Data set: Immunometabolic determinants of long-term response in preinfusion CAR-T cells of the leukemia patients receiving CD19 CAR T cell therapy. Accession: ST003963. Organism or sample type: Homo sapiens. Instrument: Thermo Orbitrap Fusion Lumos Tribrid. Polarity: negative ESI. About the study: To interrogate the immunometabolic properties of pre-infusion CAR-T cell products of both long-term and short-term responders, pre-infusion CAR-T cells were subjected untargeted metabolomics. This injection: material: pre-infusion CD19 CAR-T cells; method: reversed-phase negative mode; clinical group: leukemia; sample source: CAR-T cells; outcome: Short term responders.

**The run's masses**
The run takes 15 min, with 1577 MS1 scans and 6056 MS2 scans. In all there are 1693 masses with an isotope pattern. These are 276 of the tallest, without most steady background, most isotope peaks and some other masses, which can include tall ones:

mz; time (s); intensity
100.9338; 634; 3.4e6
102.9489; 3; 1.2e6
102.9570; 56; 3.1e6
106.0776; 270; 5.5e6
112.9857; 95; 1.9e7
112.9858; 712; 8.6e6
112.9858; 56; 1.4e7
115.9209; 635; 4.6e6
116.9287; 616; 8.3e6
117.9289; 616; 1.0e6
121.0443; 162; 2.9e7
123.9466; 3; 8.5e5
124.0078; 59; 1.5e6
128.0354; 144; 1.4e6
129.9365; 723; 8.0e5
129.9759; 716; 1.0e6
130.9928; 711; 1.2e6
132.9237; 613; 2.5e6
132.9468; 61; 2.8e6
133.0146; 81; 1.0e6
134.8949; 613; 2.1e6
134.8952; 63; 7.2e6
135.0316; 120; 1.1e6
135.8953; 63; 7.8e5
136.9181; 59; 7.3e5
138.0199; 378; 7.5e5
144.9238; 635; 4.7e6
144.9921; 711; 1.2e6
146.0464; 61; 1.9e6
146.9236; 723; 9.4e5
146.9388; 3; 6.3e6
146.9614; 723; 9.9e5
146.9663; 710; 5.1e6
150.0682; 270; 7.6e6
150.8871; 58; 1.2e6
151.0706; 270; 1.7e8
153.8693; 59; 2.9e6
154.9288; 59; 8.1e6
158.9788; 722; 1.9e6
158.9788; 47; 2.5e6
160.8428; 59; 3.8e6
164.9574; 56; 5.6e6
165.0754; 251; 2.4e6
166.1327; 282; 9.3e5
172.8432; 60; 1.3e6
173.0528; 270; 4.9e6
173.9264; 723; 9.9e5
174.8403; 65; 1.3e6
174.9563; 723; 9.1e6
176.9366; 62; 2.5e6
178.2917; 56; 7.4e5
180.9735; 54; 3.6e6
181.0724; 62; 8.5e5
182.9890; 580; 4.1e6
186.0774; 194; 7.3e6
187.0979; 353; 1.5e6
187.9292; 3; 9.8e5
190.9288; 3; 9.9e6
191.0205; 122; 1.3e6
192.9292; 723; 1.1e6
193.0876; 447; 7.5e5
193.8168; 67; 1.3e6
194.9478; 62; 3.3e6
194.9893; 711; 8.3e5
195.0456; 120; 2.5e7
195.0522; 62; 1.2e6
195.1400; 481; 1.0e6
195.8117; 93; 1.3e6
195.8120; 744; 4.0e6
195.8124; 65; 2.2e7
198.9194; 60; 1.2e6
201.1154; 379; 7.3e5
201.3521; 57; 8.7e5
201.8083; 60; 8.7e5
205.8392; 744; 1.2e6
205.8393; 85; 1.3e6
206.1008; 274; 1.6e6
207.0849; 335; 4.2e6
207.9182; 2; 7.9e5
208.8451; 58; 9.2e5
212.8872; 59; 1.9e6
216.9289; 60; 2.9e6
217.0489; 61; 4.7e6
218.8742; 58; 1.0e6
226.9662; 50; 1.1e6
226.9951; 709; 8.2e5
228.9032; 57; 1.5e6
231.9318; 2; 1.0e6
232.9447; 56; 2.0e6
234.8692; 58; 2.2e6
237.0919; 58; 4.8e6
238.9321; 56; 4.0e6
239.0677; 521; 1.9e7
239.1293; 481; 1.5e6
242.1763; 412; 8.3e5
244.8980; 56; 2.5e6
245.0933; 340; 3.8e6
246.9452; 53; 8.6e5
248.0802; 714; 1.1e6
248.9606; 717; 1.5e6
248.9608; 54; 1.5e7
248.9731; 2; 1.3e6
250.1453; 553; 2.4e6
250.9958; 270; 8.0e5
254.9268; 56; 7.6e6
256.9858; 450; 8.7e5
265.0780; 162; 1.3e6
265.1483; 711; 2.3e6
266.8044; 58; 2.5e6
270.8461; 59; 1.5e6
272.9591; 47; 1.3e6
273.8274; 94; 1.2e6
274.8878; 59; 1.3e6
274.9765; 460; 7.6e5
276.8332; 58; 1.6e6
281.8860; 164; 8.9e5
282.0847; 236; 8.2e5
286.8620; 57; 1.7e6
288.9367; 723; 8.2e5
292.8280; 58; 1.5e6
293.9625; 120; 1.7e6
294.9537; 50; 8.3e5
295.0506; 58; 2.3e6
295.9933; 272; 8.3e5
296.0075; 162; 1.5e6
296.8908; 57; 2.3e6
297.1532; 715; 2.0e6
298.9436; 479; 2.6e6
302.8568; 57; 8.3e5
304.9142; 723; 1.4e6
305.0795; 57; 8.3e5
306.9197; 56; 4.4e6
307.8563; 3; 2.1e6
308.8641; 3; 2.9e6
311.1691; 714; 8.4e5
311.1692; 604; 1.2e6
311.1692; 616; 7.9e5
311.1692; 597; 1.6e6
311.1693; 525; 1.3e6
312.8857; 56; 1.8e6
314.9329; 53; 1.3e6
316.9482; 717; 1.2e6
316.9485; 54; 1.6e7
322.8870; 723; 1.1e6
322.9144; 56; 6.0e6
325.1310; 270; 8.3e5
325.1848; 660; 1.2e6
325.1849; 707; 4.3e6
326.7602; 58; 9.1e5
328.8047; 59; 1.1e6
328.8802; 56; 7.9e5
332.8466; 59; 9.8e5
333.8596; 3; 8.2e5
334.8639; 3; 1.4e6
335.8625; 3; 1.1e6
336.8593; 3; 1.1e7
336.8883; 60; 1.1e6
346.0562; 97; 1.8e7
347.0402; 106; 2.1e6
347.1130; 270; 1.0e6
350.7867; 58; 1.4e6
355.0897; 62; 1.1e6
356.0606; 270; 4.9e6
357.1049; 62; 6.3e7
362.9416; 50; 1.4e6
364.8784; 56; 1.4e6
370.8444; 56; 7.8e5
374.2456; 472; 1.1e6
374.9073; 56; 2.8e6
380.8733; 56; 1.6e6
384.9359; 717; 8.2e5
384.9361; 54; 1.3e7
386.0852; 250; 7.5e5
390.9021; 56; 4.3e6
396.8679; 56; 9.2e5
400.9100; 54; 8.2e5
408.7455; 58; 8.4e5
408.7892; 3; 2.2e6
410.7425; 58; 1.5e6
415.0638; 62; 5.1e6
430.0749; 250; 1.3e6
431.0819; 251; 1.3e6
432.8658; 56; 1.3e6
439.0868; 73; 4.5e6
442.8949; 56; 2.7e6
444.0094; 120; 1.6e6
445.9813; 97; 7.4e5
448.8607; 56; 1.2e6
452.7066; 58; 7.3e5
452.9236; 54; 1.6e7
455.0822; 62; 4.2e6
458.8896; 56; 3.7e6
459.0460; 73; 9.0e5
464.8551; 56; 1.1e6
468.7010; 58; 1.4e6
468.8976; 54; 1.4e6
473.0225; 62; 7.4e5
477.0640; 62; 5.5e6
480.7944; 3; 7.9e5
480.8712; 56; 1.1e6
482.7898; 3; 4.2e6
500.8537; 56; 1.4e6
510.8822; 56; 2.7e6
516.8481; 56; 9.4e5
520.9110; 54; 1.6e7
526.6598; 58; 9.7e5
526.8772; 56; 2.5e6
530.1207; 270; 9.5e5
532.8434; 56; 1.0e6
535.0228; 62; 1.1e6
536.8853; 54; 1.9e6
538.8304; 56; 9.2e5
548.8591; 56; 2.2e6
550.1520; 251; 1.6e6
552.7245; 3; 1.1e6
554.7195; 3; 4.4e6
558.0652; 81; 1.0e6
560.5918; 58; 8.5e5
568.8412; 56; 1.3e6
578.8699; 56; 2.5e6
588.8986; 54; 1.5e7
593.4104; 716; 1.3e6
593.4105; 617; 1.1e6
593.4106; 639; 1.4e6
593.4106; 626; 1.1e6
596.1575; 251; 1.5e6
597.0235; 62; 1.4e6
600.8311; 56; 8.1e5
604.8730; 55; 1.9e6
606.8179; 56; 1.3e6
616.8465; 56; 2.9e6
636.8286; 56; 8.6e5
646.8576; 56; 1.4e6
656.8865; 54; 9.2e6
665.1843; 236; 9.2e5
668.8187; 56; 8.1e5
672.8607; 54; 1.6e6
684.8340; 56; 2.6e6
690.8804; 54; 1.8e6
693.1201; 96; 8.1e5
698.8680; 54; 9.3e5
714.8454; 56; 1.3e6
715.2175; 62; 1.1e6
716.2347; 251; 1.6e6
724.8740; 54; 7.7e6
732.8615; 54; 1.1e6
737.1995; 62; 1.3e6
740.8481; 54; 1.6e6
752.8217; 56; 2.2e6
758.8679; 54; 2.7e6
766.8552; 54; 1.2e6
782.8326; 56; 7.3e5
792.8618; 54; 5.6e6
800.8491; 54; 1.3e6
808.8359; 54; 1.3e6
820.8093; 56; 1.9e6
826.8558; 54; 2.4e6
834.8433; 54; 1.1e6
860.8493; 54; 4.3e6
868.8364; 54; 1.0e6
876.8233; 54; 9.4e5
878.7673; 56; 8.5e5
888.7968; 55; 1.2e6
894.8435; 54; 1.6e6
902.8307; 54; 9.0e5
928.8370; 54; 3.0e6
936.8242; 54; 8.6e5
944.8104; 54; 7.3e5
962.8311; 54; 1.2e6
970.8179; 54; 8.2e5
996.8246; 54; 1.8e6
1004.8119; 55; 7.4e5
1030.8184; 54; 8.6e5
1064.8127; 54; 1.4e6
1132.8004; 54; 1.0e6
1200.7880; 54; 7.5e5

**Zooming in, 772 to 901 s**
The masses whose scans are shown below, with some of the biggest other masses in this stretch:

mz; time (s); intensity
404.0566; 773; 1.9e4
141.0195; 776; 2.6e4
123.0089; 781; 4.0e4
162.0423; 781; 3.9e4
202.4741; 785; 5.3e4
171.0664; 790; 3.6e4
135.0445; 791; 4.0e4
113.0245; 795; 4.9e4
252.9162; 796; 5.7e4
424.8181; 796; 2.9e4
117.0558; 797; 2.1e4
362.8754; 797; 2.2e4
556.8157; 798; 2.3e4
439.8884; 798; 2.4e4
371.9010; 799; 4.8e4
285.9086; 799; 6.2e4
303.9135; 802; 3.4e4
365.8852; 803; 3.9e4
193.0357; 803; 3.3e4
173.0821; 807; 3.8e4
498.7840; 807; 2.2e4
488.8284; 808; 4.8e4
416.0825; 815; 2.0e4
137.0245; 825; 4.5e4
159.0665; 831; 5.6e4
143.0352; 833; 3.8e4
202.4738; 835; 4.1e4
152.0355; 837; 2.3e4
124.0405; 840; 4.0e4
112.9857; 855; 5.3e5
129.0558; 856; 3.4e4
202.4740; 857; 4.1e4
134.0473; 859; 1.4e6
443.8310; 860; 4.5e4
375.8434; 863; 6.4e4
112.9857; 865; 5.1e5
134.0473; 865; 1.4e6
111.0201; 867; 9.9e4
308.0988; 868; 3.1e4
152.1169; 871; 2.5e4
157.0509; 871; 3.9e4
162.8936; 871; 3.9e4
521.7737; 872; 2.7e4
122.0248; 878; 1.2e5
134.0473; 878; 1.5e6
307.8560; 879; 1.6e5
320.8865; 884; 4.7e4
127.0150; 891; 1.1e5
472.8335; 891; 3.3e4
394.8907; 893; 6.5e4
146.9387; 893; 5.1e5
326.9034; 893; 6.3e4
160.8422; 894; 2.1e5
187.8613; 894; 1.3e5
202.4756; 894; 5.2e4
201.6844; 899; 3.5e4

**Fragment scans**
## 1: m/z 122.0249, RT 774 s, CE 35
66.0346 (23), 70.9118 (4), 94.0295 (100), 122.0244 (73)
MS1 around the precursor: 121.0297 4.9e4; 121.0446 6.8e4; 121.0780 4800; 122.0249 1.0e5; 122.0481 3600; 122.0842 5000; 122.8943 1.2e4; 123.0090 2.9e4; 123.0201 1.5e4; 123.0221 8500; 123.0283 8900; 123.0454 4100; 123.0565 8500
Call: C6H4NO2-; most likely C6H5NO2 as [M-H]-. No structure assigned.
Chance of each structure for C6H5NO2 [M-H]-: 3-Hydroxyisonicotinaldehyde, O=Cc1ccncc1O: 0.07; 4-oxo-1H-pyridine-2-carbaldehyde, O=Cc1cc(=O)cc[nH]1: 0.04; 4-oxo-3H-pyridine-2-carbaldehyde, O=CC1=NC=CC(=O)C1: 0.03; not listed: 0.86
Peaks: 66.0346 = C4H4N- (C2O2 lost); 94.0295 = C5H4NO- (CO lost); 122.0244 = precursor

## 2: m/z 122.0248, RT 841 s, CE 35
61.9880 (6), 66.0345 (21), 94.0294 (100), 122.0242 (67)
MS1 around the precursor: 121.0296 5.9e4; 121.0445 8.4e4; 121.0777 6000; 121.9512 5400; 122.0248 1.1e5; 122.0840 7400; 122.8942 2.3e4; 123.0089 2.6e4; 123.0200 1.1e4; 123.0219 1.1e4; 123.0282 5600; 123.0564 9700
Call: C6H4NO2-; most likely C6H5NO2 as [M-H]-. No structure assigned.
Chance of each structure for C6H5NO2 [M-H]-: 1H-pyrrole-2,5-dicarbaldehyde, O=Cc1ccc(C=O)[nH]1: 0.11; 1H-pyrrole-2,4-dicarbaldehyde, O=Cc1c[nH]c(C=O)c1: 0.11; 1H-pyrrole-2,3-dicarbaldehyde, O=Cc1cc[nH]c1C=O: 0.04; not listed: 0.74
Peaks: 66.0345 = C4H4N- (C2O2 lost); 94.0294 = C5H4NO- (CO lost); 122.0242 = precursor

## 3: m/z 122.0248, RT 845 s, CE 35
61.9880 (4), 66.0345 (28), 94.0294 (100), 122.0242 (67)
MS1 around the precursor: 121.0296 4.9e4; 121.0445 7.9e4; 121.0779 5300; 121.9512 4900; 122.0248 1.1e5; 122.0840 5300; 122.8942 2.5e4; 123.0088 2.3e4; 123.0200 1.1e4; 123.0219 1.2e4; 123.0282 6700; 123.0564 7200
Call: C6H4NO2-; most likely C6H5NO2 as [M-H]-. No structure assigned.
Chance of each structure for C6H5NO2 [M-H]-: 1H-pyrrole-2,5-dicarbaldehyde, O=Cc1ccc(C=O)[nH]1: 0.11; 1H-pyrrole-2,4-dicarbaldehyde, O=Cc1c[nH]c(C=O)c1: 0.11; 1H-pyrrole-2,3-dicarbaldehyde, O=Cc1cc[nH]c1C=O: 0.04; not listed: 0.74
Peaks: 66.0345 = C4H4N- (C2O2 lost); 94.0294 = C5H4NO- (CO lost); 122.0242 = precursor

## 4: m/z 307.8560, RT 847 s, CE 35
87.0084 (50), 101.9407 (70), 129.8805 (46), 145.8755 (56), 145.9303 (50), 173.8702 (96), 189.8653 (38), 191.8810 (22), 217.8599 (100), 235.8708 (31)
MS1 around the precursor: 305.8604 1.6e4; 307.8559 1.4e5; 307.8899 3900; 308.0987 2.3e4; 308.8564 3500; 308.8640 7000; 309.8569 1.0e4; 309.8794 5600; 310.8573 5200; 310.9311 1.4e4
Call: Likely inorganic or metal-containing ion.

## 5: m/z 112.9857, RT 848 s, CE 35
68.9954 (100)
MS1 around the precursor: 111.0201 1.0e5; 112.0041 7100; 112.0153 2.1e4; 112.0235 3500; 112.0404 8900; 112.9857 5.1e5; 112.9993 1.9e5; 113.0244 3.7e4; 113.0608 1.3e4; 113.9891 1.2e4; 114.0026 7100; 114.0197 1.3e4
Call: C2F3O2-; most likely C2HF3O2 as [M-H]-. No structure assigned. Likely class: Carboxylic acids and derivatives.
Chance of each structure for C2HF3O2 [M-H]-: Trifluoroacetic acid, O=C(O)C(F)(F)F: 0.53; not listed: 0.47
Peaks: 68.9954 = CF3- (CO2 lost)

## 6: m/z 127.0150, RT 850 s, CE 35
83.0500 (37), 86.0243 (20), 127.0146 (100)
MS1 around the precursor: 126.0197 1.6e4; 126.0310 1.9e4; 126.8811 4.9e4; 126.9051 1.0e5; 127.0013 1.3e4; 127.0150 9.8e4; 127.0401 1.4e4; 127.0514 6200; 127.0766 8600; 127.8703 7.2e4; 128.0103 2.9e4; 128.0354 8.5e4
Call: Best ion formula, uncertain: C4H3N2O3-. The spectrum may be mixed.

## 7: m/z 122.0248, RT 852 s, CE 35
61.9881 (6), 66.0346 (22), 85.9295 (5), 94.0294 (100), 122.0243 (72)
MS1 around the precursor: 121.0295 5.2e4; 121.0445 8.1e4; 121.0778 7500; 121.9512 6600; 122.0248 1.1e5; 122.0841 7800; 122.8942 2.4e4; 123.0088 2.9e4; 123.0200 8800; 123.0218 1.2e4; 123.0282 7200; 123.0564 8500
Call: C6H4NO2-; most likely C6H5NO2 as [M-H]-. No structure assigned.
Chance of each structure for C6H5NO2 [M-H]-: 1H-pyrrole-2,5-dicarbaldehyde, O=Cc1ccc(C=O)[nH]1: 0.11; 1H-pyrrole-2,4-dicarbaldehyde, O=Cc1c[nH]c(C=O)c1: 0.11; 1H-pyrrole-2,3-dicarbaldehyde, O=Cc1cc[nH]c1C=O: 0.04; not listed: 0.74
Peaks: 66.0346 = C4H4N- (C2O2 lost); 94.0294 = C5H4NO- (CO lost); 122.0243 = precursor

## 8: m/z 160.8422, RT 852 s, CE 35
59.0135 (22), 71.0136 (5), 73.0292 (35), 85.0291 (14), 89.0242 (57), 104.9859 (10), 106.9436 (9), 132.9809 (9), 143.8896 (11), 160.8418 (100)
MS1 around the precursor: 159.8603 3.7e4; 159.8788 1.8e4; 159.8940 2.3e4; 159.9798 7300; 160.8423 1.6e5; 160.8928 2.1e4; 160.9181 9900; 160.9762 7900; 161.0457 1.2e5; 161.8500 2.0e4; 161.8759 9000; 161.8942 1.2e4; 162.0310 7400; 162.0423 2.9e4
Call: No annotation.

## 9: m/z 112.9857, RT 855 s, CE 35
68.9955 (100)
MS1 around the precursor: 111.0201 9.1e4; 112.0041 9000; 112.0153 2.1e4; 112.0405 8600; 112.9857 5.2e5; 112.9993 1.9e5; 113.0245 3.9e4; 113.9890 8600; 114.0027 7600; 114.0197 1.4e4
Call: C2F3O2-; most likely C2HF3O2 as [M-H]-. No structure assigned. Likely class: Carboxylic acids and derivatives.
Chance of each structure for C2HF3O2 [M-H]-: Trifluoroacetic acid, O=C(O)C(F)(F)F: 0.53; not listed: 0.47
Peaks: 68.9955 = CF3- (CO2 lost)

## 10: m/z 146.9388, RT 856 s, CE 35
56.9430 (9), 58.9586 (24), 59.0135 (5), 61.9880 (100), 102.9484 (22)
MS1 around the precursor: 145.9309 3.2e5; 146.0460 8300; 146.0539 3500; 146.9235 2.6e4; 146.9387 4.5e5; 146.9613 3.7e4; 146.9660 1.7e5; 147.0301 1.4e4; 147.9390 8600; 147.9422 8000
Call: Likely inorganic or metal-containing ion. A better scan would help confirm this.

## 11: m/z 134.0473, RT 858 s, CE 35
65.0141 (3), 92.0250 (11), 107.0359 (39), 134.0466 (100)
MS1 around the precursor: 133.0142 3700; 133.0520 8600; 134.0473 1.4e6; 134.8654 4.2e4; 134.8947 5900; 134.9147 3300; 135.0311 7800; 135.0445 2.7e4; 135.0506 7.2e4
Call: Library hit: Adenine; C5H5N5; [M-H]-; Nc1ncnc2[nH]cnc12.
Peaks: 65.0141 = C3HN2- (C2H3N3 lost); 92.0250 = C4H2N3- (CH2N2 lost); 107.0359 = C4H3N4- (HCN lost); 134.0466 = precursor

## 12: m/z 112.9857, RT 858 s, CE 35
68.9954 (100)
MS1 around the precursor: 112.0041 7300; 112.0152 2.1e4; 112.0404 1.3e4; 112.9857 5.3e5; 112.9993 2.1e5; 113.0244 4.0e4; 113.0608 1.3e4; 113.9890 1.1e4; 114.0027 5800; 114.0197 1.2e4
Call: C2F3O2-; most likely C2HF3O2 as [M-H]-. No structure assigned. Likely class: Carboxylic acids and derivatives.
Chance of each structure for C2HF3O2 [M-H]-: Trifluoroacetic acid, O=C(O)C(F)(F)F: 0.53; not listed: 0.47
Peaks: 68.9954 = CF3- (CO2 lost)

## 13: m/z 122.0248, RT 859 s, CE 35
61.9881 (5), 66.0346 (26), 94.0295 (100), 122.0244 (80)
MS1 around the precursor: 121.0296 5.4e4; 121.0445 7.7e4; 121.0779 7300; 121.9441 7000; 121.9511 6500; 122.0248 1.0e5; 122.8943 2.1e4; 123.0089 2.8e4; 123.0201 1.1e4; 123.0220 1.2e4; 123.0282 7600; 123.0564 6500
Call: C6H4NO2-; most likely C6H5NO2 as [M-H]-. No structure assigned.
Chance of each structure for C6H5NO2 [M-H]-: 1H-pyrrole-2,5-dicarbaldehyde, O=Cc1ccc(C=O)[nH]1: 0.11; 1H-pyrrole-2,4-dicarbaldehyde, O=Cc1c[nH]c(C=O)c1: 0.11; 1H-pyrrole-2,3-dicarbaldehyde, O=Cc1cc[nH]c1C=O: 0.04; not listed: 0.74
Peaks: 66.0346 = C4H4N- (C2O2 lost); 94.0295 = C5H4NO- (CO lost); 122.0244 = precursor

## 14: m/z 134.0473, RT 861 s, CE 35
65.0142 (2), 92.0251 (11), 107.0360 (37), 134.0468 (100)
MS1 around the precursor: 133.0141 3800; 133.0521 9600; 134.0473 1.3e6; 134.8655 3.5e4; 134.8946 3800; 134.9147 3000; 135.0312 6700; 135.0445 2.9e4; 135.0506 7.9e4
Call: [M-H]- of C5H5N5: Adenine, Nc1nc[nH]c2ncnc1-2.
Chance of each structure for C5H5N5 [M-H]-: Adenine, Nc1nc[nH]c2ncnc1-2: 0.95; not listed: 0.05
Peaks: 65.0142 = C3HN2- (C2H3N3 lost); 92.0251 = C4H2N3- (CH2N2 lost); 107.0360 = C4H3N4- (HCN lost); 134.0468 = precursor

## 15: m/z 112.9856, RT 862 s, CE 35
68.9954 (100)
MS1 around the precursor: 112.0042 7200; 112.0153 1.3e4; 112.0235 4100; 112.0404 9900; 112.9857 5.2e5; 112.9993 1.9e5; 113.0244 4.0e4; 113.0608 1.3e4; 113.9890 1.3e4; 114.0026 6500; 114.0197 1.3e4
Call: C2F3O2-; most likely C2HF3O2 as [M-H]-. No structure assigned. Likely class: Carboxylic acids and derivatives.
Chance of each structure for C2HF3O2 [M-H]-: Trifluoroacetic acid, O=C(O)C(F)(F)F: 0.53; not listed: 0.47
Peaks: 68.9954 = CF3- (CO2 lost)

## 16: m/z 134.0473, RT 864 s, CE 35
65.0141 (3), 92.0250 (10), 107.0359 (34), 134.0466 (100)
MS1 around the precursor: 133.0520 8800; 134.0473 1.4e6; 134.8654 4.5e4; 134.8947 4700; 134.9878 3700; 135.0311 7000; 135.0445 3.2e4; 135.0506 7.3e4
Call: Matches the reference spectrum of Adenine. Formula C5H5N5, ion [M-H]-, structure Nc1ncnc2[nH]cnc12. No standard was run, so an isomer is possible. Compound class: Imidazopyrimidines.
Peaks: 65.0141 = C3HN2- (C2H3N3 lost); 92.0250 = C4H2N3- (CH2N2 lost); 107.0359 = C4H3N4- (HCN lost); 134.0466 = precursor

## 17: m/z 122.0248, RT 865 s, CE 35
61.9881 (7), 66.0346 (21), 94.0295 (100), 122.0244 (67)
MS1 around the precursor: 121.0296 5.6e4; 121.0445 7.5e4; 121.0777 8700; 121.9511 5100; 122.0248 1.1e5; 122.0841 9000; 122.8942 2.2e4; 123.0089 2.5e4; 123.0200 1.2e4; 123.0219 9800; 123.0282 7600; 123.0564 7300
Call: C6H4NO2-; most likely C6H5NO2 as [M-H]-. No structure assigned.
Chance of each structure for C6H5NO2 [M-H]-: 1H-pyrrole-2,5-dicarbaldehyde, O=Cc1ccc(C=O)[nH]1: 0.11; 1H-pyrrole-2,4-dicarbaldehyde, O=Cc1c[nH]c(C=O)c1: 0.11; 1H-pyrrole-2,3-dicarbaldehyde, O=Cc1cc[nH]c1C=O: 0.04; not listed: 0.74
Peaks: 66.0346 = C4H4N- (C2O2 lost); 94.0295 = C5H4NO- (CO lost); 122.0244 = precursor

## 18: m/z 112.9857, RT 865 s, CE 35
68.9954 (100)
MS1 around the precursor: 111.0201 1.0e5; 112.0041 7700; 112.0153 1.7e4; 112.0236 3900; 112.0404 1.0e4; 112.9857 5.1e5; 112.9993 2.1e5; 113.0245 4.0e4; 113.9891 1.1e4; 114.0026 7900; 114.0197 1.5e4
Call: C2F3O2-; most likely C2HF3O2 as [M-H]-. No structure assigned. Likely class: Carboxylic acids and derivatives.
Chance of each structure for C2HF3O2 [M-H]-: Trifluoroacetic acid, O=C(O)C(F)(F)F: 0.53; not listed: 0.47
Peaks: 68.9954 = CF3- (CO2 lost)

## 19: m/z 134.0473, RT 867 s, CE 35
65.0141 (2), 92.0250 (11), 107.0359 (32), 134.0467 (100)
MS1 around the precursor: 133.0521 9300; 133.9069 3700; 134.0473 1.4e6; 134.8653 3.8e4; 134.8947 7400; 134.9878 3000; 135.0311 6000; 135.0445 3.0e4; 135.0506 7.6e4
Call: [M-H]- of C5H5N5: Adenine, Nc1nc[nH]c2ncnc1-2.
Chance of each structure for C5H5N5 [M-H]-: Adenine, Nc1nc[nH]c2ncnc1-2: 0.95; not listed: 0.05
Peaks: 65.0141 = C3HN2- (C2H3N3 lost); 92.0250 = C4H2N3- (CH2N2 lost); 107.0359 = C4H3N4- (HCN lost); 134.0467 = precursor

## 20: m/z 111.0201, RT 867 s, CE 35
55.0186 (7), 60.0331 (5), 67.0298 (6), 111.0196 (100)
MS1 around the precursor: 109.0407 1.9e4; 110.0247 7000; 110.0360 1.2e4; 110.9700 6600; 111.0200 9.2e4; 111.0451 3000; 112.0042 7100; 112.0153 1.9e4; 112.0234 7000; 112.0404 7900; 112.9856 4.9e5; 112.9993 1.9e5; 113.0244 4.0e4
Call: C4H3N2O2-; most likely C4H4N2O2 as [M-H]-. No structure assigned.
Chance of each structure for C4H4N2O2 [M-H]-: 3H-imidazole-4-carboxylic acid, O=C(O)c1c[nH]cn1: 0.26; 1H-pyrazole-5-carboxylic acid, O=C(O)c1cc[nH]n1: 0.07; not listed: 0.67
Peaks: 55.0186 = C3H3O- (CN2O lost); 67.0298 = C3H3N2- (CO2 lost); 111.0196 = precursor

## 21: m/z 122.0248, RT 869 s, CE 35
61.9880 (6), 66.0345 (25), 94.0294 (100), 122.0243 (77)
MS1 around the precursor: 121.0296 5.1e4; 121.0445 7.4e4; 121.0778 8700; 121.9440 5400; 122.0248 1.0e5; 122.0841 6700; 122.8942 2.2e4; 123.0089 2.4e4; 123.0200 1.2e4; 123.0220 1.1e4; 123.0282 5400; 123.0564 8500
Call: C6H4NO2-; most likely C6H5NO2 as [M-H]-. No structure assigned.
Chance of each structure for C6H5NO2 [M-H]-: 1H-pyrrole-2,5-dicarbaldehyde, O=Cc1ccc(C=O)[nH]1: 0.11; 1H-pyrrole-2,4-dicarbaldehyde, O=Cc1c[nH]c(C=O)c1: 0.11; 1H-pyrrole-2,3-dicarbaldehyde, O=Cc1cc[nH]c1C=O: 0.04; not listed: 0.74
Peaks: 66.0345 = C4H4N- (C2O2 lost); 94.0294 = C5H4NO- (CO lost); 122.0243 = precursor

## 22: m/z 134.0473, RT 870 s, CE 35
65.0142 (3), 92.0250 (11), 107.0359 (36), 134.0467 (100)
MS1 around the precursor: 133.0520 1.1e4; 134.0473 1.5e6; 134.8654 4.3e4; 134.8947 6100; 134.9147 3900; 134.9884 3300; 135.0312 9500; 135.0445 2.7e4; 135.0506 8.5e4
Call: [M-H]- of C5H5N5: Adenine, Nc1nc[nH]c2ncnc1-2.
Chance of each structure for C5H5N5 [M-H]-: Adenine, Nc1nc[nH]c2ncnc1-2: 0.95; not listed: 0.05
Peaks: 65.0142 = C3HN2- (C2H3N3 lost); 92.0250 = C4H2N3- (CH2N2 lost); 107.0359 = C4H3N4- (HCN lost); 134.0467 = precursor

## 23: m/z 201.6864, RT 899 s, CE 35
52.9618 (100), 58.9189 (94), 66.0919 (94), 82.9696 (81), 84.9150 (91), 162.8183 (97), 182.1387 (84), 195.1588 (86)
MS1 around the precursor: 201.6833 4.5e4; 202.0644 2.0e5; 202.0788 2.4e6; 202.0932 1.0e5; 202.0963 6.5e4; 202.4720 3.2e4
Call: Likely inorganic or metal-containing ion.

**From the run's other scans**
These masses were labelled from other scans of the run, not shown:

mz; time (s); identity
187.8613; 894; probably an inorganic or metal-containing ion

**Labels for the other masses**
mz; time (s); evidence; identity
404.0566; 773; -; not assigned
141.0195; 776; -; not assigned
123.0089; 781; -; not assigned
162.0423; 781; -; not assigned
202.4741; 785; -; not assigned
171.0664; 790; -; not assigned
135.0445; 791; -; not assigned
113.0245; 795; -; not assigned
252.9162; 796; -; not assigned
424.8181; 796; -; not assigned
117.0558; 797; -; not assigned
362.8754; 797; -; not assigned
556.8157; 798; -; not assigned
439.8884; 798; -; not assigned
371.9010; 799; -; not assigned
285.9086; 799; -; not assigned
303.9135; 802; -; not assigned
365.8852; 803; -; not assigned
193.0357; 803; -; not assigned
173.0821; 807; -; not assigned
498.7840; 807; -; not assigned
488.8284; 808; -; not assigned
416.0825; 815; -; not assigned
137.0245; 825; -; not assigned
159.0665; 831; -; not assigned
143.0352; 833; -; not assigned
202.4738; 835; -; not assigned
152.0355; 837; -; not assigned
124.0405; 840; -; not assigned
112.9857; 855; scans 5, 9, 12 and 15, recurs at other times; probably C2HF3O2 [M-H]- (perhaps background, or a peak's tail)
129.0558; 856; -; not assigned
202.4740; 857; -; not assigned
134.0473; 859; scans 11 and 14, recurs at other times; putatively Adenine, C5H5N5 [M-H]- (perhaps background, or a peak's tail)
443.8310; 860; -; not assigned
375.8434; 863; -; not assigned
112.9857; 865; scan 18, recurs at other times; probably C2HF3O2 [M-H]- (perhaps background, or a peak's tail)
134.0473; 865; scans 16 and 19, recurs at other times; putatively Adenine, C5H5N5 [M-H]- (perhaps background, or a peak's tail)
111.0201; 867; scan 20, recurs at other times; probably C4H4N2O2 [M-H]- (perhaps background, or a peak's tail)
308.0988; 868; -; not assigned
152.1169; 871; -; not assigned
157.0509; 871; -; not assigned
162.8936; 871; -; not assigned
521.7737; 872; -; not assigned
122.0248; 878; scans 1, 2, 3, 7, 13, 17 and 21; probably C6H5NO2 [M-H]-
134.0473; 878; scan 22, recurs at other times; Adenine, C5H5N5 [M-H]- (perhaps background, or a peak's tail)
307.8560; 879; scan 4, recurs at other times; probably an inorganic or metal-containing ion (perhaps background, or a peak's tail)
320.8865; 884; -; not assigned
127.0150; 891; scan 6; tentatively C4H3N2O3- (the spectrum may be mixed)
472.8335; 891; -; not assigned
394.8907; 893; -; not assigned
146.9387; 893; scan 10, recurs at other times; probably an inorganic or metal-containing ion (perhaps background, or a peak's tail)
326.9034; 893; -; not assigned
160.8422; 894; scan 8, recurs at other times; not assigned (perhaps background, or a peak's tail)
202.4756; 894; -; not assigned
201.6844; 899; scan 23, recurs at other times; probably an inorganic or metal-containing ion (perhaps background, or a peak's tail)